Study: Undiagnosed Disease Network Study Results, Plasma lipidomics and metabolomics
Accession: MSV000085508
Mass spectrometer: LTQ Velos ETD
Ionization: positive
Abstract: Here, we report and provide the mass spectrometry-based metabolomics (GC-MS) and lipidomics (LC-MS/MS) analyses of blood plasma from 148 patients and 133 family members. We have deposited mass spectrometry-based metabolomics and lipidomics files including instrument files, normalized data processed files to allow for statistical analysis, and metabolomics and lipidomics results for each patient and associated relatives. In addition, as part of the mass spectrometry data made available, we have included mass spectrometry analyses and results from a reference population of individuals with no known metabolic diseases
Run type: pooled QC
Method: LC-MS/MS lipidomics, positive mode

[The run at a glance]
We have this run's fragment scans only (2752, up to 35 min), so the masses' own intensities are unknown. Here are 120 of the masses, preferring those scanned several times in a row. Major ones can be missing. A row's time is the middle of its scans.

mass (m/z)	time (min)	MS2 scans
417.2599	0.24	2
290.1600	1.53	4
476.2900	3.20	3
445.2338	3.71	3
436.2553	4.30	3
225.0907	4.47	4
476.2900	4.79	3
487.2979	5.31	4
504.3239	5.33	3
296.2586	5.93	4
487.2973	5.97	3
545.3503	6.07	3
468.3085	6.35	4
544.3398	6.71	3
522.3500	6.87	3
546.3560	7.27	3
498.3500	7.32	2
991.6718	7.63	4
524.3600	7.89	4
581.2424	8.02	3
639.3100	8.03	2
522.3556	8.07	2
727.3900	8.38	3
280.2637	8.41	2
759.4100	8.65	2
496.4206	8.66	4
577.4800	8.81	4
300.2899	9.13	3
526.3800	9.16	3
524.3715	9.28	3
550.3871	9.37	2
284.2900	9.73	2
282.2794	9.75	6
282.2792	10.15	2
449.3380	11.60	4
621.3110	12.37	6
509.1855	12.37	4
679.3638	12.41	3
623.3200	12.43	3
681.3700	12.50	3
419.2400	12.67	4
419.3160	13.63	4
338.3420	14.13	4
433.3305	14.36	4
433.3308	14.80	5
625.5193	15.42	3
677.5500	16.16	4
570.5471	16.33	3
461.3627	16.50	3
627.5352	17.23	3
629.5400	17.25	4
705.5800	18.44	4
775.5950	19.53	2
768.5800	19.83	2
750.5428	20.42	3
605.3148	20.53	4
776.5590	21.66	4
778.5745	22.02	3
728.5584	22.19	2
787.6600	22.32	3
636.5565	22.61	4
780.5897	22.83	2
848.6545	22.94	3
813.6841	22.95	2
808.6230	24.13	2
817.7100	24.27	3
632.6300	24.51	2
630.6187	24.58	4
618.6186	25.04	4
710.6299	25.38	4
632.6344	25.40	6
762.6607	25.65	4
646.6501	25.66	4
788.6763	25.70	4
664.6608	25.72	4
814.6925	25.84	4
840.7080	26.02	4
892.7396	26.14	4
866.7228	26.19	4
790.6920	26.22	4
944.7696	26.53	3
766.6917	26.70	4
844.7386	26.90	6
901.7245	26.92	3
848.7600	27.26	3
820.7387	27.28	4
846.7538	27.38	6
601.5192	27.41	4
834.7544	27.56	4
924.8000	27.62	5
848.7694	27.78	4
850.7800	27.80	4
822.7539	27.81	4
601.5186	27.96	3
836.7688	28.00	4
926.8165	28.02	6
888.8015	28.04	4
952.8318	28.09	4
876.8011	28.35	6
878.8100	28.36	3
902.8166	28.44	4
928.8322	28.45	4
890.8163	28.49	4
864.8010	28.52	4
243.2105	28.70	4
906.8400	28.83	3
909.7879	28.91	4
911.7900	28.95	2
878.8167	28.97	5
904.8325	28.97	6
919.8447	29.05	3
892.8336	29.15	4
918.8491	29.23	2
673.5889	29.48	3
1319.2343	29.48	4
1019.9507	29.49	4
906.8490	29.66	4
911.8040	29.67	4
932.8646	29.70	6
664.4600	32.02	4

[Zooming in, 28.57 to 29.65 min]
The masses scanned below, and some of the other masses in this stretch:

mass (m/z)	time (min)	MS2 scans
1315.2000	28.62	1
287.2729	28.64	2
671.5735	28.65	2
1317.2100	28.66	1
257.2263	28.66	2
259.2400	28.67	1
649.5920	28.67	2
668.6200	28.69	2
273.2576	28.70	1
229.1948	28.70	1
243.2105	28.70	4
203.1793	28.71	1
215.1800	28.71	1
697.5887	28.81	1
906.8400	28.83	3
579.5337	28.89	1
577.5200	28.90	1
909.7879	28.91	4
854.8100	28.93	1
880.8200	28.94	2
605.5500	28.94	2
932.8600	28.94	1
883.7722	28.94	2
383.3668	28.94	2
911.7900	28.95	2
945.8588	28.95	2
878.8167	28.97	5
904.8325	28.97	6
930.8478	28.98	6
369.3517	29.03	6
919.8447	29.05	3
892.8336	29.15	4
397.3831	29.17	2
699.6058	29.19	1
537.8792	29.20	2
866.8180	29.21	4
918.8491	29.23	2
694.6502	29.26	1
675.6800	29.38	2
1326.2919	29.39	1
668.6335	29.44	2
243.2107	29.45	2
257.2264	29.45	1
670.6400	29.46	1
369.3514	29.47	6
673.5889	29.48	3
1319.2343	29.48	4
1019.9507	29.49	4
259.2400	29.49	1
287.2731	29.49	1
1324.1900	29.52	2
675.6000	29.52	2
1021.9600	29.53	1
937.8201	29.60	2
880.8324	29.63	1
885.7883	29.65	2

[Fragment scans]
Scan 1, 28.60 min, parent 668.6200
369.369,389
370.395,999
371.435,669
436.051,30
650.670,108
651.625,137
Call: Tentative composition C41H82NO5+. This scan alone may not settle the call. Much of the strong signal is not assigned to this ion.

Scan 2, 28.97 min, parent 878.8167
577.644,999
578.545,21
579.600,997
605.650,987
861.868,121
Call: Ion formula C55H108NO6+; adduct and structure open. This scan alone may not settle the call.

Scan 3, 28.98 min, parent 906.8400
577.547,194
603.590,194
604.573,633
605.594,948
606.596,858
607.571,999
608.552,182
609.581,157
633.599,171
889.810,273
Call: Ion formula C57H110NO6+; adduct and structure open. The selected precursor is its M+2 isotope peak.

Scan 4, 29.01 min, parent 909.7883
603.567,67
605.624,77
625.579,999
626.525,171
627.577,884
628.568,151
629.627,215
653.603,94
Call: Ion formula C57H106NaO6+; adduct and structure open. This scan alone may not settle the call.

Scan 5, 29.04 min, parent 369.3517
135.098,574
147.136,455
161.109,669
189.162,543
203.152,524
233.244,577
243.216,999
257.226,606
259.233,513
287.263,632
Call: Tentative composition C27H45+. This scan alone may not settle the call. Much of the strong signal is not assigned to this ion.

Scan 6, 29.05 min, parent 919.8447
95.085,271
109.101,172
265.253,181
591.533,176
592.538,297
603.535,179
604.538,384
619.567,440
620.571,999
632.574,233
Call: Tentative composition C57H111N2O6+. Another ion of the same compound would help confirm this.
Assigned peaks:
- m/z 95.085 C7H11+
- m/z 109.101 C8H13+
- m/z 265.253 C18H33O+
- m/z 603.535 C39H71O4+
- m/z 619.567 C40H75O4+
- m/z 632.574 C41H76O4+•

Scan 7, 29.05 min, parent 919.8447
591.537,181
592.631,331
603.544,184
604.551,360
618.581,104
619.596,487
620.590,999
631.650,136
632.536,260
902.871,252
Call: Tentative composition C57H111N2O6+. Another ion of the same compound would help confirm this.

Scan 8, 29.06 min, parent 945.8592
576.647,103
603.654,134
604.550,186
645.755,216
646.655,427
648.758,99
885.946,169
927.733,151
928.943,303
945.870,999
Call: Tentative composition C59H113N2O6+. Another ion of the same compound would help confirm this.

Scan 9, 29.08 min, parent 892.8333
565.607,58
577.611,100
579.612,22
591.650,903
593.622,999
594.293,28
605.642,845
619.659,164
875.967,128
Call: Ion formula C56H110NO6+; adduct and structure open. This scan alone may not settle the call.

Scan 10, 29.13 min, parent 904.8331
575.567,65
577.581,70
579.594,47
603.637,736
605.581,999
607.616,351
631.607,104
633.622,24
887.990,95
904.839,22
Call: Tentative composition C57H110NO6+. This scan alone may not settle the call.

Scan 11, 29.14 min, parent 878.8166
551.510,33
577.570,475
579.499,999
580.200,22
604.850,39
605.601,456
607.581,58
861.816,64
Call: Tentative composition C55H108NO6+.
Assigned peaks:
- m/z 579.499 C36H67O5+

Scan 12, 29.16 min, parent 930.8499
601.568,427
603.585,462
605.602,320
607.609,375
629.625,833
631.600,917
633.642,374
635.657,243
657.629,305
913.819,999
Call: Tentative composition C59H112NO6+. Likely class: Glycerolipids.
Assigned peaks:
- m/z 629.625 C43H81O2+
- m/z 631.600 C42H79O3+
- m/z 913.819 C59H109O6+ (NH3 lost)

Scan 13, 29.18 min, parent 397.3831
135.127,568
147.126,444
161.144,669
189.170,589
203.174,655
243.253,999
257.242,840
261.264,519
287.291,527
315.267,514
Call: Tentative composition C29H49+. This scan alone may not settle the call. Much of the strong signal is not assigned to this ion.

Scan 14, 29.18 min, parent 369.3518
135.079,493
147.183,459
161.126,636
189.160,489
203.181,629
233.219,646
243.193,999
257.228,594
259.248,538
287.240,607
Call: Tentative composition C27H45+. This scan alone may not settle the call. Much of the strong signal is not assigned to this ion.

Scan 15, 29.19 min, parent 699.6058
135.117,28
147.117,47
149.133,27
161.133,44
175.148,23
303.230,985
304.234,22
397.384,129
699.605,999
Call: [M+Na]+ of C47H80O2; probably SE 29:1/18:2, CCCCCC=CCC=CCCCCCCCC(=O)OC1CCC2(C)C(=CCC3C2CCC2(C)C(C(C)CCC(CC)C(C)C)CCC32)C1 or a near isomer. Likely class: Steroids and steroid derivatives.
Assigned peaks:
- m/z 147.117 C11H15+
- m/z 161.133 C12H17+
- m/z 303.230 C18H32NaO2+
- m/z 397.384 C29H49+
- m/z 699.605 C47H80NaO2+ precursor

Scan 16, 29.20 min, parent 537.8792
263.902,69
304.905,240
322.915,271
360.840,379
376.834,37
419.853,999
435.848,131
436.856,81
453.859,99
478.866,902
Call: Reads as inorganic or metal-containing ion.

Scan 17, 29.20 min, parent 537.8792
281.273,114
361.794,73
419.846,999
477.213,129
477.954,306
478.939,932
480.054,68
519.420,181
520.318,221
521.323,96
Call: Reads as inorganic or metal-containing ion. This scan alone may not settle the call.

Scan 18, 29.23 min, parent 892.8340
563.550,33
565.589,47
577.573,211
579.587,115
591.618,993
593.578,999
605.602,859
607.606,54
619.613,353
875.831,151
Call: Tentative composition C56H110NO6+. This scan alone may not settle the call.

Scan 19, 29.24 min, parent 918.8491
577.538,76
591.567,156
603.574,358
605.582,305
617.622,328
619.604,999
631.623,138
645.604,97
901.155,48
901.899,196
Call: Ion C58H112NO6+, likely [M+NH4]+ of C58H108O6; structure open. Likely class: Glycerolipids.
Assigned peaks:
- m/z 617.622 C42H81O2+
- m/z 619.604 C41H79O3+
- m/z 645.604 C39H81O6+

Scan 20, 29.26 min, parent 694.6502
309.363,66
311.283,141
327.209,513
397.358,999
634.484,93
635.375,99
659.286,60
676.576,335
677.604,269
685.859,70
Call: Comes out with scan 15, and together they fit one molecule, C47H80O2, as [M+Na]+ there and [M+NH4]+ here. That would make the ion C47H84NO2+.

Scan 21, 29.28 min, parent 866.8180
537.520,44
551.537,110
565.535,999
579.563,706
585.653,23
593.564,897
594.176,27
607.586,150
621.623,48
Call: Tentative composition C54H108NO6+. This scan alone may not settle the call.

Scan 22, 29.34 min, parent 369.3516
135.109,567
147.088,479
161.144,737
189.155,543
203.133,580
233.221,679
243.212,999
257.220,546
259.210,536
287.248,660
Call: Tentative composition C27H45+. Much of the strong signal is not assigned to this ion.

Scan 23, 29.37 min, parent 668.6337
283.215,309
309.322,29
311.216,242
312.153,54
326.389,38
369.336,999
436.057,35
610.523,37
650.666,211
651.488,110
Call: Tentative composition C45H82NO2+.

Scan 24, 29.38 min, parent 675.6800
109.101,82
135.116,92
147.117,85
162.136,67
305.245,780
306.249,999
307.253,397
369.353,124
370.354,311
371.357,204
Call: Fragments with one fitting formula: 147.117 C11H15+, 135.116 C10H15+, 109.101 C8H13+. No formula scored well. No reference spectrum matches.

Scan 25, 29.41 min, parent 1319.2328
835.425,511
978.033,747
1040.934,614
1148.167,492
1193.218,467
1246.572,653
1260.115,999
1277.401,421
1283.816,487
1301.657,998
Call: Tentative composition C90H160NO4+. Another ion of the same compound would help confirm this. Much of the strong signal is not assigned to this ion.

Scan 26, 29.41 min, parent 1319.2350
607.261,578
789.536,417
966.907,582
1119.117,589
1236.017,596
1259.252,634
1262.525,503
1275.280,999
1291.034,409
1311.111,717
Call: Tentative composition C90H160NO4+. Another ion of the same compound would help confirm this.

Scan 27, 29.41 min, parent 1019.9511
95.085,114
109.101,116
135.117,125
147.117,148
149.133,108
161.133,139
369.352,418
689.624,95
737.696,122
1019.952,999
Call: Ion C72H123O2+, likely [M+H]+ of C72H122O2; structure open. This scan alone may not settle the call.
Assigned peaks:
- m/z 95.085 C7H11+
- m/z 109.101 C8H13+
- m/z 135.117 C10H15+
- m/z 147.117 C11H15+
- m/z 149.133 C11H17+
- m/z 161.133 C12H17+
- m/z 369.352 C27H45+
- m/z 689.624 C48H81O2+
- m/z 737.696 C54H89+
- m/z 1019.952 C72H123O2+ precursor
Structure candidates for C72H122O2 [M+H]+, most likely first:
- CC(C)CCCC(C)C1CCC2C3CC=C4CC(CCCCCCCCC=CCCCCCCCC(=O)OC5CCC6(C)C(=CCC7C6CCC6(C)C(C(C)CCCC(C)C)CCC76)C5)CCC4(C)C3CCC12C 0.25
- none of these 0.75

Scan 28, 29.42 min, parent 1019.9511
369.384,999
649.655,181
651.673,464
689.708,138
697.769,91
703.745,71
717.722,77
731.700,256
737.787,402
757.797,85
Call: Tentative composition C72H123O2+. This scan alone may not settle the call. Much of the strong signal is not assigned to this ion.

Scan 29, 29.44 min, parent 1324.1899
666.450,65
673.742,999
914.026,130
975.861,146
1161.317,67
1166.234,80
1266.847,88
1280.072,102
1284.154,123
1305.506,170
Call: Ion formula C90H156NaO4+; adduct and structure open. Another ion of the same compound would help confirm this. Much of the strong signal is not assigned to this ion.

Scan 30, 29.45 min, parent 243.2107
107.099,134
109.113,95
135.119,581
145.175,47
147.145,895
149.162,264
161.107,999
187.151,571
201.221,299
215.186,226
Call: Ion formula C18H27+; adduct and structure open. This scan alone may not settle the call. Much of the strong signal is not assigned to this ion.

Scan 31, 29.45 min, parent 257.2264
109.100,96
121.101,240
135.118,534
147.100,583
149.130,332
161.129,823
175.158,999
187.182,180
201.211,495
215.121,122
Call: Ion formula C19H29+; adduct and structure open. This scan alone may not settle the call. Much of the strong signal is not assigned to this ion.

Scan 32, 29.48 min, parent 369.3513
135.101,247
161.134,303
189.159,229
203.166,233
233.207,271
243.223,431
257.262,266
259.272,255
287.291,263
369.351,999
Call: Tentative composition C27H45+. This scan alone may not settle the call. Much of the strong signal is not assigned to this ion.

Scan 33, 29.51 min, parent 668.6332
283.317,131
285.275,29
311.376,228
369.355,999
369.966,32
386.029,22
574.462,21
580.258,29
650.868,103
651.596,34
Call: Tentative composition C45H82NO2+.

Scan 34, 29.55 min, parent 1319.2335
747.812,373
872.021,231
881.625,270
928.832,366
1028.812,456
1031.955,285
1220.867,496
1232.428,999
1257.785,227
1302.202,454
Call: Tentative composition C90H160NO4+. Another ion of the same compound would help confirm this.

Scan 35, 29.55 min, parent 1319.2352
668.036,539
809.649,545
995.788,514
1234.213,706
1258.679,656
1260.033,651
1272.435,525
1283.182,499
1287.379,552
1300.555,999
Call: Tentative composition C90H160NO4+. Another ion of the same compound would help confirm this.

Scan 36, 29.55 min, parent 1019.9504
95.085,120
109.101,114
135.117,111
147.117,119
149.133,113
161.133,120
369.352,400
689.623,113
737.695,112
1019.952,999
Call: Ion C72H123O2+, likely [M+H]+ of C72H122O2; structure open. This scan alone may not settle the call.
Assigned peaks:
- m/z 95.085 C7H11+
- m/z 109.101 C8H13+
- m/z 135.117 C10H15+
- m/z 147.117 C11H15+
- m/z 149.133 C11H17+
- m/z 161.133 C12H17+
- m/z 369.352 C27H45+
- m/z 689.623 C48H81O2+
- m/z 737.695 C54H89+
- m/z 1019.952 C72H123O2+ precursor
Structure candidates for C72H122O2 [M+H]+, most likely first:
- CC(C)CCCC(C)C1CCC2C3CC=C4CC(CCCCCCCCC=CCCCCCCCC(=O)OC5CCC6(C)C(=CCC7C6CCC6(C)C(C(C)CCCC(C)C)CCC76)C5)CCC4(C)C3CCC12C 0.25
- none of these 0.75

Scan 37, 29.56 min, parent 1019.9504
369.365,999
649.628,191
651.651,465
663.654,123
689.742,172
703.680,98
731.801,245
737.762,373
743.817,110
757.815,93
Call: Tentative composition C72H123O2+. This scan alone may not settle the call. Much of the strong signal is not assigned to this ion.

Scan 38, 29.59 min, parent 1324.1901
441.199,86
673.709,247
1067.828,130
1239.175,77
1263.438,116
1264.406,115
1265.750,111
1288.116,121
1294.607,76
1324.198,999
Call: Ion formula C90H156NaO4+; adduct and structure open. Another ion of the same compound would help confirm this.

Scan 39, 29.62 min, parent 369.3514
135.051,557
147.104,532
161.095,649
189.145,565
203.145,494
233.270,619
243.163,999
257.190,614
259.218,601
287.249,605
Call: Ion formula C27H45+; adduct and structure open. This scan alone may not settle the call. Much of the strong signal is not assigned to this ion.

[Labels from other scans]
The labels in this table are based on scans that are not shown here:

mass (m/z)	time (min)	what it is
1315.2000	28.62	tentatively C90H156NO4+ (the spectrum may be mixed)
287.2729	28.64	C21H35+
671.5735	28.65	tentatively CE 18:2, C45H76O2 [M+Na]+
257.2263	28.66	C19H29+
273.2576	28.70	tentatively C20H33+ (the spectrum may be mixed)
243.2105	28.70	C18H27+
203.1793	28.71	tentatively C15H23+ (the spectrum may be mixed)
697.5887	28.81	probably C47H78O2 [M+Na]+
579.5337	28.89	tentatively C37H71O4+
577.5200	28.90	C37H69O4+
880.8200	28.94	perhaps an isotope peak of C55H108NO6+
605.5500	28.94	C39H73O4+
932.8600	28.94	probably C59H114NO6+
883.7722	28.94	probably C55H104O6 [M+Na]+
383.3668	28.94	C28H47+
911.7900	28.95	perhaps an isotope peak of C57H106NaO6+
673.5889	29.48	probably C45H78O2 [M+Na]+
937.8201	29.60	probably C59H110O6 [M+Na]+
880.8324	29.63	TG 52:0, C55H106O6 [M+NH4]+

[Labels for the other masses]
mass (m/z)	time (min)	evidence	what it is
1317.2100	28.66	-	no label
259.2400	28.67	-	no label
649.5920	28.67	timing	probably [M+H]+ of the molecule that gives 671.5735 (tentatively CE 18:2)
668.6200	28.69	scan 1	tentatively C41H82NO5+ (the spectrum may be mixed)
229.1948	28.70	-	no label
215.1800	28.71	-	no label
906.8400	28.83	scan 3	perhaps an isotope peak of C57H110NO6+
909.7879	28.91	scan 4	probably C57H106NaO6+
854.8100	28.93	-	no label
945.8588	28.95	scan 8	tentatively C59H113N2O6+
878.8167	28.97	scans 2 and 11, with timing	probably [M+NH4]+ of the molecule that gives 883.7722 (C55H104O6)
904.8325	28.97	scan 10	tentatively C57H110NO6+
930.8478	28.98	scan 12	tentatively C59H112NO6+
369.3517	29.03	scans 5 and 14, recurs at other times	tentatively C27H45+ (the spectrum may be mixed) (perhaps background, or a peak's tail)
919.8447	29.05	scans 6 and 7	tentatively C57H111N2O6+
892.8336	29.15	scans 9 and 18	probably C56H110NO6+
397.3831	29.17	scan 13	tentatively C29H49+ (the spectrum may be mixed)
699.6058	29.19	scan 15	likely SE 29:1/18:2 or an isomer, C47H80O2 [M+Na]+
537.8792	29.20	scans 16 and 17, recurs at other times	probably an inorganic or metal-containing ion (perhaps background, or a peak's tail)
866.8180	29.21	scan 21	tentatively C54H108NO6+
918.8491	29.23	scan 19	probably C58H108O6 [M+NH4]+
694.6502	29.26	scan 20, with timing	probably [M+NH4]+ of the molecule that gives 699.6058 (likely SE 29:1/18:2 or an isomer)
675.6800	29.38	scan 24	no label
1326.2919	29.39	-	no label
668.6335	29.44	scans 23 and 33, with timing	probably [M+NH4]+ of the molecule that gives 673.5889 (C45H78O2)
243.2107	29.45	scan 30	probably C18H27+ (the spectrum may be mixed)
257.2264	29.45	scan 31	probably C19H29+ (the spectrum may be mixed)
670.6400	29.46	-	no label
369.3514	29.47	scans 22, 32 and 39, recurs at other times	tentatively C27H45+ (the spectrum may be mixed) (perhaps background, or a peak's tail)
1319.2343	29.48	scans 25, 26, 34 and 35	tentatively C90H160NO4+ (the spectrum may be mixed)
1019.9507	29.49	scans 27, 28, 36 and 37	probably C72H122O2 [M+H]+
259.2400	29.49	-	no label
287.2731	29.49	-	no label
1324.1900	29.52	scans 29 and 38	probably C90H156NaO4+ (the spectrum may be mixed)
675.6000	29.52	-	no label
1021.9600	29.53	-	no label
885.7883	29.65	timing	probably [M+Na]+ of the molecule that gives 880.8324 (TG 52:0)

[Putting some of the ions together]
- At 28.65 min, 2 masses probably come from one molecule, tentatively CE 18:2 (C45H76O2): 671.5735 [M+Na]+ and 649.5920 [M+H]+.
- At 28.94 min, 2 masses probably come from one molecule, C55H104O6: 883.7722 [M+Na]+ and 878.8167 [M+NH4]+.
- At 29.19 min, 2 masses probably come from one molecule, likely SE 29:1/18:2 or an isomer (C47H80O2): 699.6058 [M+Na]+ and 694.6502 [M+NH4]+.
- At 29.48 min, 2 masses probably come from one molecule, C45H78O2: 673.5889 [M+Na]+ and 668.6335 [M+NH4]+.
- At 29.63 min, 2 masses probably come from one molecule, TG 52:0 (C55H106O6): 880.8324 [M+NH4]+ and 885.7883 [M+Na]+.